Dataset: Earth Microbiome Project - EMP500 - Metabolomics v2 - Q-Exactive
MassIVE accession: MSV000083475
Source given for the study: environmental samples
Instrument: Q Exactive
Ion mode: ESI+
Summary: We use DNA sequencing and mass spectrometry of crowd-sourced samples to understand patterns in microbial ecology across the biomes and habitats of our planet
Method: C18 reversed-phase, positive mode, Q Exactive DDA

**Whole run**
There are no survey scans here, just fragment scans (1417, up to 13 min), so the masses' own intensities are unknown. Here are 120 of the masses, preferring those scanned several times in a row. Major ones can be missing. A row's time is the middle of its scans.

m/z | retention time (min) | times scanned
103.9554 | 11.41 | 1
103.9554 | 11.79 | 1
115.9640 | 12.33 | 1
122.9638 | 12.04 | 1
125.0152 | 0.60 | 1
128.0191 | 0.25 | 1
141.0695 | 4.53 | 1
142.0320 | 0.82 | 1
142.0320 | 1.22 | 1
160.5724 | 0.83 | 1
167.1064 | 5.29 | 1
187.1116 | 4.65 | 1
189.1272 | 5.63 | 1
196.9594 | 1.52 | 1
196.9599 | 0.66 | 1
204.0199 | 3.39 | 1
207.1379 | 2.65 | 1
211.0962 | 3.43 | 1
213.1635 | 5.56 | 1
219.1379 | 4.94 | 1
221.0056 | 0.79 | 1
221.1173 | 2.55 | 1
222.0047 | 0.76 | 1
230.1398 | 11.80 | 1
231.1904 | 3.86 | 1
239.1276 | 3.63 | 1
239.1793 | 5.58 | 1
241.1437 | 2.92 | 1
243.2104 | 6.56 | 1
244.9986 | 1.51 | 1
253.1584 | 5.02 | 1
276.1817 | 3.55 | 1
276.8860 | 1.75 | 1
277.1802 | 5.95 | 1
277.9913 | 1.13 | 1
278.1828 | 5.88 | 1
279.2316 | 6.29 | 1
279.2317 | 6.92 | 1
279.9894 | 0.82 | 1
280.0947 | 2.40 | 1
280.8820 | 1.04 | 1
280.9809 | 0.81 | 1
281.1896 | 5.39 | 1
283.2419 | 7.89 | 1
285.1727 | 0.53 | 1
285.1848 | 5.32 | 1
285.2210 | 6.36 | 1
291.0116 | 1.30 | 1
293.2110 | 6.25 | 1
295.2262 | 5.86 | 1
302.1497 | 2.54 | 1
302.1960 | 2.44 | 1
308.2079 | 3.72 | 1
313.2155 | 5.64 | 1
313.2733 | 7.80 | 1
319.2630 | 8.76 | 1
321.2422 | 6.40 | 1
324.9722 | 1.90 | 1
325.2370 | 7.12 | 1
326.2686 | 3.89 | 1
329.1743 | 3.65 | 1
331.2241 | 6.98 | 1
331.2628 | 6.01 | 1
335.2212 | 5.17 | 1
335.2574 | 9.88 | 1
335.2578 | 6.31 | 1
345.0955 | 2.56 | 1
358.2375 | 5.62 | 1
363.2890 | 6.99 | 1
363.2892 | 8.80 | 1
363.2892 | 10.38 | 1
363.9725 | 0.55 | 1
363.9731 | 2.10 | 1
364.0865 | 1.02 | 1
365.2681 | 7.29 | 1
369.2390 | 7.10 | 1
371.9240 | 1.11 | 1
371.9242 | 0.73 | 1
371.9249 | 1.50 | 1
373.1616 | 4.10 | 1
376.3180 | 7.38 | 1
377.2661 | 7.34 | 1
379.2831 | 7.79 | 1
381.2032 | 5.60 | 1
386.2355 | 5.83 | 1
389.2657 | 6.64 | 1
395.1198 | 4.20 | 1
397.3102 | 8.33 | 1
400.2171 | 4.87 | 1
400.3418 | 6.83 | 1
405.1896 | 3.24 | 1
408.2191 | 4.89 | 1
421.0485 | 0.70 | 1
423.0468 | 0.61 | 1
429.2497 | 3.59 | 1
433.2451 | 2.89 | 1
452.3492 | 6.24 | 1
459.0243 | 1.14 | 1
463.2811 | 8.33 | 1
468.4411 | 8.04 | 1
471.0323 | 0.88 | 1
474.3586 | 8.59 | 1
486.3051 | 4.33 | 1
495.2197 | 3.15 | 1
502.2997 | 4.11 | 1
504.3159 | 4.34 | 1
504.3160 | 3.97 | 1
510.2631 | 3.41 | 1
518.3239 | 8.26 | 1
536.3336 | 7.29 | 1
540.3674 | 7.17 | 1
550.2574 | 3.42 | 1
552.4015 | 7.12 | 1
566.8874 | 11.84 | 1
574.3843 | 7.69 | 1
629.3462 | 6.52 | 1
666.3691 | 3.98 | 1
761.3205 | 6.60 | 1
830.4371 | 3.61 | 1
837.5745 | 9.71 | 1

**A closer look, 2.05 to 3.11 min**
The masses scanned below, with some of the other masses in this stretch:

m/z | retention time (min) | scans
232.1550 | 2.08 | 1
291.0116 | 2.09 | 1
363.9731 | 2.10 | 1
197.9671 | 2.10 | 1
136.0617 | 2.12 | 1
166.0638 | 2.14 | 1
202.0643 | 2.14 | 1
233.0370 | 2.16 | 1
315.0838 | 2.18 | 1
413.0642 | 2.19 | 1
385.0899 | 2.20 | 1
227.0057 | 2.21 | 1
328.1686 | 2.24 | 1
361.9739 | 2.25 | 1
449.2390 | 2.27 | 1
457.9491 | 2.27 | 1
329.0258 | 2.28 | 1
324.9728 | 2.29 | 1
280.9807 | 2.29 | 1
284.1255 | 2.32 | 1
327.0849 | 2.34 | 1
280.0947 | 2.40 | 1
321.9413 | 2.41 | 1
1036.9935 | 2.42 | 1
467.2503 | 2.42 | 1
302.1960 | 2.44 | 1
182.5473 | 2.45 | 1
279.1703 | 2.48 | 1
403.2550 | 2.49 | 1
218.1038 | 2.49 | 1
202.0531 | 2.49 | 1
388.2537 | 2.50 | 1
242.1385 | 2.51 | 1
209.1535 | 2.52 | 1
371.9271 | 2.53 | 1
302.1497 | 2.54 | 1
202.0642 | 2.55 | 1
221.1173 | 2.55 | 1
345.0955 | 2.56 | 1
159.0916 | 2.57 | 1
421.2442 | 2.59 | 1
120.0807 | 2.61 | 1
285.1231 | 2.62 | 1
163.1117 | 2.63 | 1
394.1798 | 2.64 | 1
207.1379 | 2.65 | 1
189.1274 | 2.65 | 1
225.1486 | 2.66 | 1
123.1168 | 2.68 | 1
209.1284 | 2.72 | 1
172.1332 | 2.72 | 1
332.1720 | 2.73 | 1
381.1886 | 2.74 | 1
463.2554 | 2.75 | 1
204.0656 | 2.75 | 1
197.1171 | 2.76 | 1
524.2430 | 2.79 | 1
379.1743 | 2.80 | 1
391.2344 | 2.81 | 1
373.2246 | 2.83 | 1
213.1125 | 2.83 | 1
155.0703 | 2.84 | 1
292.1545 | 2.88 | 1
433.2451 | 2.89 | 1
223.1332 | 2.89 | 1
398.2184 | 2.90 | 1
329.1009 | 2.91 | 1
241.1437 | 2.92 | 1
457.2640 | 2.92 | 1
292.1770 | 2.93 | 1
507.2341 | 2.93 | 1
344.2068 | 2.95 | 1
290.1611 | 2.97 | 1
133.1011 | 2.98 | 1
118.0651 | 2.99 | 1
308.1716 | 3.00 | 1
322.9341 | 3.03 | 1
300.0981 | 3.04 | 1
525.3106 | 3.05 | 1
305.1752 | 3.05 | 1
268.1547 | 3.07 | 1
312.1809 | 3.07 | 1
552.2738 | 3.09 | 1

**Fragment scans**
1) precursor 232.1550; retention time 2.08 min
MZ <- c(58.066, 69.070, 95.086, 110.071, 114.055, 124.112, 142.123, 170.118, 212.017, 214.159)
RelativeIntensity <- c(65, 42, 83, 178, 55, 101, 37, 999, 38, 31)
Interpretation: Tentative composition C11H22NO4+.
Peak formulas, by exact mass: 170.118: C9H16NO2+ (loss of C2H6O2); 124.112: C8H14N+; 114.055: C5H8NO2+; 95.086: C7H11+; 69.070: C5H9+; 58.066: C3H8N+

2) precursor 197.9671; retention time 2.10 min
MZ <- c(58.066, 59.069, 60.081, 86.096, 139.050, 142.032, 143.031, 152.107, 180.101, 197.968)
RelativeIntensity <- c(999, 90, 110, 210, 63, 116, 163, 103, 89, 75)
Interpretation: Unknown.

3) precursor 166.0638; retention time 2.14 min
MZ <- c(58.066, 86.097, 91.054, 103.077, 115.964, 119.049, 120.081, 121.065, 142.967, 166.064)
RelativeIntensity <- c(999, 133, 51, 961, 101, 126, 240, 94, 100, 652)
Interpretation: Losses from the precursor: HPO3 to 86.097. Fragments with one fitting formula: 121.065 C8H9O+, 91.054 C7H7+, 86.097 C5H12N+, 58.066 C3H8N+.

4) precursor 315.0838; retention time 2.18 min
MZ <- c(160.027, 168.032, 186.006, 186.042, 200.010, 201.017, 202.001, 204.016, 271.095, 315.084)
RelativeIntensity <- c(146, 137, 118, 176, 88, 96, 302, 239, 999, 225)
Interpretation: Losses from the precursor: CO2 to 271.095, C5H7NO3 to 186.042.

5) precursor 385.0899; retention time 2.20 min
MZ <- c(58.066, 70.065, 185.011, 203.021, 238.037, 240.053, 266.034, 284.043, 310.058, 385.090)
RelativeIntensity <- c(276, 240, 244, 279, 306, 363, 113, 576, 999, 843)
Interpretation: Losses from the precursor: C2H5NO2 to 310.058. Fragments with one fitting formula: 70.065 C4H8N+, 58.066 C3H8N+. Often a marker: 70.065 (proline immonium); isomers are possible.

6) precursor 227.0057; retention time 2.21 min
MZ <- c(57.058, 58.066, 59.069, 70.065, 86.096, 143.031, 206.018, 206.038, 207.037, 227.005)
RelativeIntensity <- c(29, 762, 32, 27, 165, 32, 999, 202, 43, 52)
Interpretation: Unknown.

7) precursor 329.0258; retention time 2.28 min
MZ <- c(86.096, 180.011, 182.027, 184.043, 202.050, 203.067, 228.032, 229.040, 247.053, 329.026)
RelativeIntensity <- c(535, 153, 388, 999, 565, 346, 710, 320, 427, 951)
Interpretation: Tentative formulas, best first: C12H13N2O5S2+ 0.66. Top candidate: [M+H]+ of C12H12N2O5S2. Assuming C12H13N2O5S2+: peaks explained: 247.053 C12H11N2O2S+, 228.032 C9H10NO4S+, 202.050 C11H8NO3+, 184.043 C8H10NO2S+, 182.027 C8H8NO2S+, 180.011 C8H6NO2S+.

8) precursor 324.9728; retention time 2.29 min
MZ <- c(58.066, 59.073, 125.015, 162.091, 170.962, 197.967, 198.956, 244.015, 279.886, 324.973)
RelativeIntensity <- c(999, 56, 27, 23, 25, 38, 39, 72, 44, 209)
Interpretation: Fragments with one fitting formula: 58.066 C3H8N+. Tentative formulas, best first: C13H11BrClN2O+ 0.30.

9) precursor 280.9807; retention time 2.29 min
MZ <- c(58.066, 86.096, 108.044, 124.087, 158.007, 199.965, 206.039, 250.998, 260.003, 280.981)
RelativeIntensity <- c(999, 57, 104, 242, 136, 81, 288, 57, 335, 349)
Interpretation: Fragments with one fitting formula: 58.066 C3H8N+.

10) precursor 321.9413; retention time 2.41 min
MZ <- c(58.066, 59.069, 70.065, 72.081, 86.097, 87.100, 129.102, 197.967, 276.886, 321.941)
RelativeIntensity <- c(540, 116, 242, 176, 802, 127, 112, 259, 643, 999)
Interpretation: Fragments with one fitting formula: 86.097 C5H12N+, 72.081 C4H10N+, 70.065 C4H8N+, 58.066 C3H8N+. Often a marker: 86.097 (leucine or isoleucine immonium), 70.065 (proline immonium); isomers are possible.

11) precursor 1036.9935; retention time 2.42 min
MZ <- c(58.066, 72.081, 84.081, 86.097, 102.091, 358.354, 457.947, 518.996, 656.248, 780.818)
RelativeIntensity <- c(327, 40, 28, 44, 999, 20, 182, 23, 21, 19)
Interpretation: Fragments with one fitting formula: 102.091 C5H12NO+, 58.066 C3H8N+.

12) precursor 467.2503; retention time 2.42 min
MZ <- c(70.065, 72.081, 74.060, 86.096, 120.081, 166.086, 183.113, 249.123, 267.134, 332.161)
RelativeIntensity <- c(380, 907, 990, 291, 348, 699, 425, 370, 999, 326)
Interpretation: Likely formula C22H34N4O7 ([M+H]+, ion C22H35N4O7+). Likely class: Polypeptides.
Peak formulas, by exact mass: 332.161: C17H22N3O4+; 267.134: C13H19N2O4+; 249.123: C13H17N2O3+; 183.113: C9H15N2O2+; 166.086: C9H12NO2+; 120.081: C8H10N+; 86.096: C5H12N+; 74.060: C3H8NO+; 72.081: C4H10N+; 70.065: C4H8N+

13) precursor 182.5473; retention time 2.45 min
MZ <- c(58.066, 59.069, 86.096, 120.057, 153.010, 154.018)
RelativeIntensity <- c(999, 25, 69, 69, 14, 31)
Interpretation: Not annotated.

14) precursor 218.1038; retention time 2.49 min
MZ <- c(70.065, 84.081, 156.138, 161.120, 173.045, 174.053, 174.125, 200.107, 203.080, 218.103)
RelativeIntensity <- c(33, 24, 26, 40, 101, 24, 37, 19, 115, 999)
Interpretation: Losses from the precursor: C2H7N to 173.045. Fragments with one fitting formula: 84.081 C5H10N+, 70.065 C4H8N+. Often a marker: 84.081 (lysine or pipecolate immonium), 70.065 (proline immonium); isomers are possible.

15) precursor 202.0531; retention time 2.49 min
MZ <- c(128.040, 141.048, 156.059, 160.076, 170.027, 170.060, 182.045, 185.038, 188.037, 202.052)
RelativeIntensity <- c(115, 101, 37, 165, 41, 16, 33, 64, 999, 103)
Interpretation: Tentative formulas, best first: C8H12NO3S+ 0.44.

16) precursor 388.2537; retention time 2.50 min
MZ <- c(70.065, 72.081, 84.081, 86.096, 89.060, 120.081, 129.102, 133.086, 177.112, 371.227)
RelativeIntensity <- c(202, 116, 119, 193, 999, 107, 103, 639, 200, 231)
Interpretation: Ion formula C16H38NO9+; adduct and structure open. Likely class: Organooxygen compounds.
Peak formulas, by exact mass: 371.227: C16H35O9+ (loss of NH3); 177.112: C8H17O4+; 133.086: C6H13O3+; 89.060: C4H9O2+

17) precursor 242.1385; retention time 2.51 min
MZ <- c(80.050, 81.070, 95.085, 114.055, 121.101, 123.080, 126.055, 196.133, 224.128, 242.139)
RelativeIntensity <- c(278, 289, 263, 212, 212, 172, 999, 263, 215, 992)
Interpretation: Ion formula C12H20NO4+; adduct and structure open. Likely class: Carboxylic acids and derivatives.
Peak formulas, by exact mass: 242.139: precursor; 224.128: C12H18NO3+ (loss of H2O); 196.133: C11H18NO2+ (loss of CH2O2); 126.055: C6H8NO2+; 123.080: C8H11O+; 121.101: C9H13+; 114.055: C5H8NO2+; 95.085: C7H11+; 81.070: C6H9+; 80.050: C5H6N+

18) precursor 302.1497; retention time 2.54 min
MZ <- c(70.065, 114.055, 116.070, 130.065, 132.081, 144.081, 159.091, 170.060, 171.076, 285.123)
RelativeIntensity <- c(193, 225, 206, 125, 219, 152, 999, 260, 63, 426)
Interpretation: Formula C16H19N3O3, ion [M+H]+. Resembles trp-pro (NC(Cc1c[nH]c2ccccc12)C(=O)N1CCCC1C(=O)O) but not peak for peak; possibly an isomer. Compound class: Organic acids and derivatives / Carboxylic acids and derivatives.
Peak formulas, by exact mass: 285.123: C16H17N2O3+ (loss of NH3); 170.060: C11H8NO+; 159.091: C10H11N2+; 144.081: C10H10N+; 132.081: C9H10N+

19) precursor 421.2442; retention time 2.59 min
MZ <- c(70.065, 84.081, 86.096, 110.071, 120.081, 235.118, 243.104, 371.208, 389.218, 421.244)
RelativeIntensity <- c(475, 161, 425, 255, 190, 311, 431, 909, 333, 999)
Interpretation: Tentative composition C21H33N4O5+.
Peak formulas, by exact mass: 421.244: precursor; 389.218: C20H29N4O4+ (loss of CH4O); 371.208: C20H27N4O3+; 243.104: C18H13N+•; 235.118: C11H15N4O2+; 120.081: C8H10N+; 110.071: C5H8N3+; 86.096: C5H12N+; 84.081: C5H10N+; 70.065: C4H8N+

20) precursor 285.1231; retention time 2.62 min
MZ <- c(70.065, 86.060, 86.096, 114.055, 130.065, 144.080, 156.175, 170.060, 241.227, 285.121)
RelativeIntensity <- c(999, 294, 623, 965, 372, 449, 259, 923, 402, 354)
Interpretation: Elutes with scan 18, and together they fit one molecule, C16H19N3O3, as [M+H]+ there and [M+H-NH3]+ here. The ion is then C16H17N2O3+.
Peak formulas, by exact mass: 285.121: precursor; 170.060: C11H8NO+; 144.080: C10H10N+; 130.065: C9H8N+; 114.055: C5H8NO2+; 86.060: C4H8NO+; 70.065: C4H8N+

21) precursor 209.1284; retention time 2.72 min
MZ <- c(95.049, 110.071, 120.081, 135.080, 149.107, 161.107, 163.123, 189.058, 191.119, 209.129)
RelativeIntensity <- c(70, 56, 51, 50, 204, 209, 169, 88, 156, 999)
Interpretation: Tentative composition C11H17N2O2+.
Peak formulas, by exact mass: 209.129: precursor; 163.123: C10H15N2+ (loss of CH2O2); 161.107: C10H13N2+ (loss of CH4O2); 149.107: C9H13N2+ (loss of C2H4O2); 135.080: C9H11O+ (loss of C2H6N2O); 120.081: C8H10N+ (loss of C3H7NO2); 95.049: C6H7O+

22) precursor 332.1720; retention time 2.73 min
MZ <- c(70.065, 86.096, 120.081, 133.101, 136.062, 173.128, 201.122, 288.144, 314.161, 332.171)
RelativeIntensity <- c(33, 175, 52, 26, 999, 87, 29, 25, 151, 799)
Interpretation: Losses from the precursor: H2O to 314.161. Tentative formulas, best first: C16H22N5O3+ 0.83. Top candidate: [M+H]+ of C16H21N5O3. Assuming C16H22N5O3+: peaks explained: 314.161 C16H20N5O2+, 173.128 C8H17N2O2+, 136.062 C5H6N5+, 120.081 C8H10N+, 86.096 C5H12N+.

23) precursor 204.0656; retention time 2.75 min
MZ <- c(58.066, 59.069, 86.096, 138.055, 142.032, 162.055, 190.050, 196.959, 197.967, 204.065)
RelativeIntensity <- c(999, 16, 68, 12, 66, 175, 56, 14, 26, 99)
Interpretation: Tentative composition C11H10NO3+. This scan alone may not settle the call.

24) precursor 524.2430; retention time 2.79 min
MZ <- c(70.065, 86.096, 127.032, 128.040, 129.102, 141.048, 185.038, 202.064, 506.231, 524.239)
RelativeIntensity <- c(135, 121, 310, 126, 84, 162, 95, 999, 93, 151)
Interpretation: Fragments with one fitting formula: 129.102 C6H13N2O+, 86.096 C5H12N+, 70.065 C4H8N+. Tentative formulas, best first: C25H38N3O7S+ 0.19.

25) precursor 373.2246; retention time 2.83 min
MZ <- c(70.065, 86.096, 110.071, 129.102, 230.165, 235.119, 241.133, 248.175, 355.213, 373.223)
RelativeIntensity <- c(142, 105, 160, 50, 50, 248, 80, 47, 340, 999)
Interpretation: Fragments with one fitting formula: 129.102 C6H13N2O+, 110.071 C5H8N3+, 86.096 C5H12N+, 70.065 C4H8N+. Often a marker: 110.071 (histidine immonium), 86.096 (leucine or isoleucine immonium), 70.065 (proline immonium); isomers are possible.

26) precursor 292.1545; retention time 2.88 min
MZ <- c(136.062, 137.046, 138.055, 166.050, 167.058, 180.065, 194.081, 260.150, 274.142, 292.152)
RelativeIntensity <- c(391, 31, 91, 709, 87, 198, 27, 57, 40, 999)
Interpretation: Fragments with one fitting formula: 138.055 C7H8NO2+, 136.062 C5H6N5+. Often a marker: 136.062 (protonated adenine); isomers are possible.

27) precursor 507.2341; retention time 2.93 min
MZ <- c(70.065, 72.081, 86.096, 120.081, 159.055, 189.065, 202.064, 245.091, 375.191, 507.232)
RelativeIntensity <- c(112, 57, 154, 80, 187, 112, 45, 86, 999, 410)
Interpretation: Losses from the precursor: C5H8O4 to 375.191. Fragments with one fitting formula: 120.081 C8H10N+, 86.096 C5H12N+, 72.081 C4H10N+, 70.065 C4H8N+. Often a marker: 86.096 (leucine or isoleucine immonium); isomers are possible. Tentative formulas, best first: C25H35N2O9+ 0.18.

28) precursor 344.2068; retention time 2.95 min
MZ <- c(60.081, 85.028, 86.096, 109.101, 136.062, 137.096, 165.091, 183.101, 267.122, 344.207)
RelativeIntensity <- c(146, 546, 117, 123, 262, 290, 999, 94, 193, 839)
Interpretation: CAR 10:2;O2, C17H29NO6, [M+H]+; acylcarnitine by its class-specific fragments. The places of the oxygens and of any double bond are not determined.
Peak formulas, by exact mass: 344.207: precursor; 267.122: C14H19O5+; 183.101: C10H15O3+; 165.091: C10H13O2+; 137.096: C9H13O+; 109.101: C8H13+; 86.096: C5H12N+; 85.028: C4H5O2+; 60.081: C3H10N+

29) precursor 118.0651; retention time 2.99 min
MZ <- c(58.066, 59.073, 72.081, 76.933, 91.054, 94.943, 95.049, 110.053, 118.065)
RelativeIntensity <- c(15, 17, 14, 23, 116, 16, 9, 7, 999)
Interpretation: Ion formula C8H8N+; adduct and structure open.
Peak formulas, by exact mass: 118.065: precursor; 91.054: C7H7+ (loss of HCN)

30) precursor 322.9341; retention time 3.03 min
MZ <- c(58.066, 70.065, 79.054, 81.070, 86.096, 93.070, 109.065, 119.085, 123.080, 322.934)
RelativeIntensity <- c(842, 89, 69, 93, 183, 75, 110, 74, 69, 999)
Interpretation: Fragments with one fitting formula: 119.085 C9H11+, 109.065 C7H9O+, 93.070 C7H9+, 86.096 C5H12N+, 81.070 C6H9+, 79.054 C6H7+, 70.065 C4H8N+, 58.066 C3H8N+. Often a marker: 86.096 (leucine or isoleucine immonium); isomers are possible. Tentative formulas, best first: C10H10BrCl2N2O+ 0.15.

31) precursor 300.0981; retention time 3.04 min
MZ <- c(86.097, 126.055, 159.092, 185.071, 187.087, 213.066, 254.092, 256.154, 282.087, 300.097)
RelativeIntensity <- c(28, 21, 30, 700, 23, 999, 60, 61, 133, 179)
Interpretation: Likely formula C15H13N3O4 ([M+H]+, ion C15H14N3O4+).
Peak formulas, by exact mass: 300.097: precursor; 282.087: C15H12N3O3+ (loss of H2O); 254.092: C14H12N3O2+ (loss of CH2O2); 213.066: C12H9N2O2+ (loss of C3H5NO2); 185.071: C11H9N2O+
Ranked candidates for C15H13N3O4 [M+H]+: 20% O=C(NC(CO)C(=O)O)c1cc2c(cn1)[nH]c1ccccc12 (in silico); 80% none of these

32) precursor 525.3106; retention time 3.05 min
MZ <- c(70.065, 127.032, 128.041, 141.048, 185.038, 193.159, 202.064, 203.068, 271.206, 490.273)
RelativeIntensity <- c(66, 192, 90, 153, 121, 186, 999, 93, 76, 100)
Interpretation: Losses from the precursor: H2O + NH3 to 490.273. Fragments with one fitting formula: 70.065 C4H8N+. Tentative formulas, best first: C26H45N4O5S+ 0.14.

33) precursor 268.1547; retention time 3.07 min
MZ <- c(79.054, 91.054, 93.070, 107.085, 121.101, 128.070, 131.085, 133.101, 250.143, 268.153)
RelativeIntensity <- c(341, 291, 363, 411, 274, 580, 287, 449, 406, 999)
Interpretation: Ion formula C14H22NO4+; adduct and structure open. Likely class: Carboxylic acids and derivatives.
Peak formulas, by exact mass: 268.153: precursor; 250.143: C14H20NO3+ (loss of H2O); 133.101: C10H13+; 131.085: C10H11+; 128.070: C6H10NO2+; 121.101: C9H13+; 107.085: C8H11+; 93.070: C7H9+; 91.054: C7H7+; 79.054: C6H7+

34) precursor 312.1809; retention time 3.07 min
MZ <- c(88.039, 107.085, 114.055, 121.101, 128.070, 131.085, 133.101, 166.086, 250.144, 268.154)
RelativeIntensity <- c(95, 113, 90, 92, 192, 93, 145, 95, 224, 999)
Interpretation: Tentative composition C16H26NO5+.
Peak formulas, by exact mass: 268.154: C14H22NO4+ (loss of C2H4O); 250.144: C14H20NO3+ (loss of C2H6O2); 166.086: C9H12NO2+; 133.101: C10H13+; 131.085: C10H11+; 128.070: C6H10NO2+; 121.101: C9H13+; 114.055: C5H8NO2+; 107.085: C8H11+; 88.039: C3H6NO2+

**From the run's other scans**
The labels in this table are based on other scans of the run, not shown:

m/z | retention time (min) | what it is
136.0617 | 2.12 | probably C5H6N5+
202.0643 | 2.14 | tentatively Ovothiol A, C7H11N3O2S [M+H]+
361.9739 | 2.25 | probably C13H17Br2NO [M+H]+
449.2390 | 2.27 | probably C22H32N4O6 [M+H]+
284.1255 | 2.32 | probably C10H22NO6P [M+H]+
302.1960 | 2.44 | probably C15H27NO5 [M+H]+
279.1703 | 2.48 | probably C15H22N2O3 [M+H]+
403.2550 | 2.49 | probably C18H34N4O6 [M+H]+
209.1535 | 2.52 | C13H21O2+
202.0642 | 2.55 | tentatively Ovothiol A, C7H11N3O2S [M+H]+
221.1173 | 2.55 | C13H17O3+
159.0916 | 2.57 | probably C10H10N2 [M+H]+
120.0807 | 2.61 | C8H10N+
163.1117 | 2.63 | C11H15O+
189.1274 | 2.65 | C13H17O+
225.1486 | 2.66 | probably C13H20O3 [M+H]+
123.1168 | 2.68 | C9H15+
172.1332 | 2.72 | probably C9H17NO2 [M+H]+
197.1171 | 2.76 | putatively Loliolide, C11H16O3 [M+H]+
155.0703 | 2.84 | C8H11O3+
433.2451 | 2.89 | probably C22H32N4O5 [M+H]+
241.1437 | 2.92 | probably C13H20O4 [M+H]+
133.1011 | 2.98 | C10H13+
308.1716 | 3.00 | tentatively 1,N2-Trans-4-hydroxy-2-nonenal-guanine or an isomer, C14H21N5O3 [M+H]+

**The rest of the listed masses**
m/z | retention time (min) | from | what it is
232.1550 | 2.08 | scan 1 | tentatively C11H22NO4+
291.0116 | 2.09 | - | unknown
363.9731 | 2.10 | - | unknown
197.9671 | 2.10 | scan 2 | unknown
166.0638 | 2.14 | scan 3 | unknown
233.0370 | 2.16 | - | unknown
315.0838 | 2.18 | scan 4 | unknown
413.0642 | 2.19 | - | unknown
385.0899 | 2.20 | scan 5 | unknown
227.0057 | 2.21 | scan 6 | unknown
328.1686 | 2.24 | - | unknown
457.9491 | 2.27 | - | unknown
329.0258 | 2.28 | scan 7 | unknown
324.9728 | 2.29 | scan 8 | unknown
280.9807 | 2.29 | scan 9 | unknown
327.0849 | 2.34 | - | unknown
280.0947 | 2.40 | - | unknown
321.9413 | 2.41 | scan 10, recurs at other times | unknown (perhaps background, or a peak's tail)
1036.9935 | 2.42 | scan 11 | unknown
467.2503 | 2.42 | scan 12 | probably C22H34N4O7 [M+H]+
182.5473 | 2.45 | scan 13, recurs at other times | unknown (perhaps background, or a peak's tail)
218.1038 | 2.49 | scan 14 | unknown
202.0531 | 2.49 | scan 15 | unknown
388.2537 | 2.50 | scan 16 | C16H38NO9+
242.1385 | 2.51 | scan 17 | C12H20NO4+
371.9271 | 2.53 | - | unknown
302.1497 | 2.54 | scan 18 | tentatively trp-pro or an isomer, C16H19N3O3 [M+H]+
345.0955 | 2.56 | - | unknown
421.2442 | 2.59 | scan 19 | tentatively C21H33N4O5+
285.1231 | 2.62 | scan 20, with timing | probably [M+H-NH3]+ of the molecule that gives 302.1497 (tentatively trp-pro or an isomer)
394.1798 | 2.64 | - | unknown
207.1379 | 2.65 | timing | probably [M+H-H2O]+ of the molecule that gives 225.1486 (C13H20O3)
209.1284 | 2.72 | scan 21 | tentatively C11H17N2O2+
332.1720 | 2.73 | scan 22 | unknown
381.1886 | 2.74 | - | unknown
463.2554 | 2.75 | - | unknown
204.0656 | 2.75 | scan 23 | tentatively C11H10NO3+
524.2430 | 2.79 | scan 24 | unknown
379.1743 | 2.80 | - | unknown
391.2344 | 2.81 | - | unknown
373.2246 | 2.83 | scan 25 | unknown
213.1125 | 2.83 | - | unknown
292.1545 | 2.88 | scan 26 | unknown
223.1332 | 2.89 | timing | probably [M+H-H2O]+ of the molecule that gives 241.1437 (C13H20O4)
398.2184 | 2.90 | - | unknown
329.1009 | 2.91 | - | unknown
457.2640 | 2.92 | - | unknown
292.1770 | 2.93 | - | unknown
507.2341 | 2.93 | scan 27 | unknown
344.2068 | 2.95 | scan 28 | CAR 10:2;O2, C17H29NO6 [M+H]+
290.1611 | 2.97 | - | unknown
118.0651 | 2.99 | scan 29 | C8H8N+
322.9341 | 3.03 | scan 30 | unknown
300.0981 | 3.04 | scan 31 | probably C15H13N3O4 [M+H]+
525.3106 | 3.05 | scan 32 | unknown
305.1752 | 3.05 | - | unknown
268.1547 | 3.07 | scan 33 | C14H22NO4+
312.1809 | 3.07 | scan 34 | tentatively C16H26NO5+
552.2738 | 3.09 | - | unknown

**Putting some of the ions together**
- At 2.54 min, 2 masses probably come from one molecule, tentatively trp-pro or an isomer (C16H19N3O3): 302.1497 [M+H]+ and 285.1231 [M+H-NH3]+.
- At 2.66 min, 2 masses probably come from one molecule, C13H20O3: 225.1486 [M+H]+ and 207.1379 [M+H-H2O]+.
- At 2.92 min, 2 masses probably come from one molecule, C13H20O4: 241.1437 [M+H]+ and 223.1332 [M+H-H2O]+.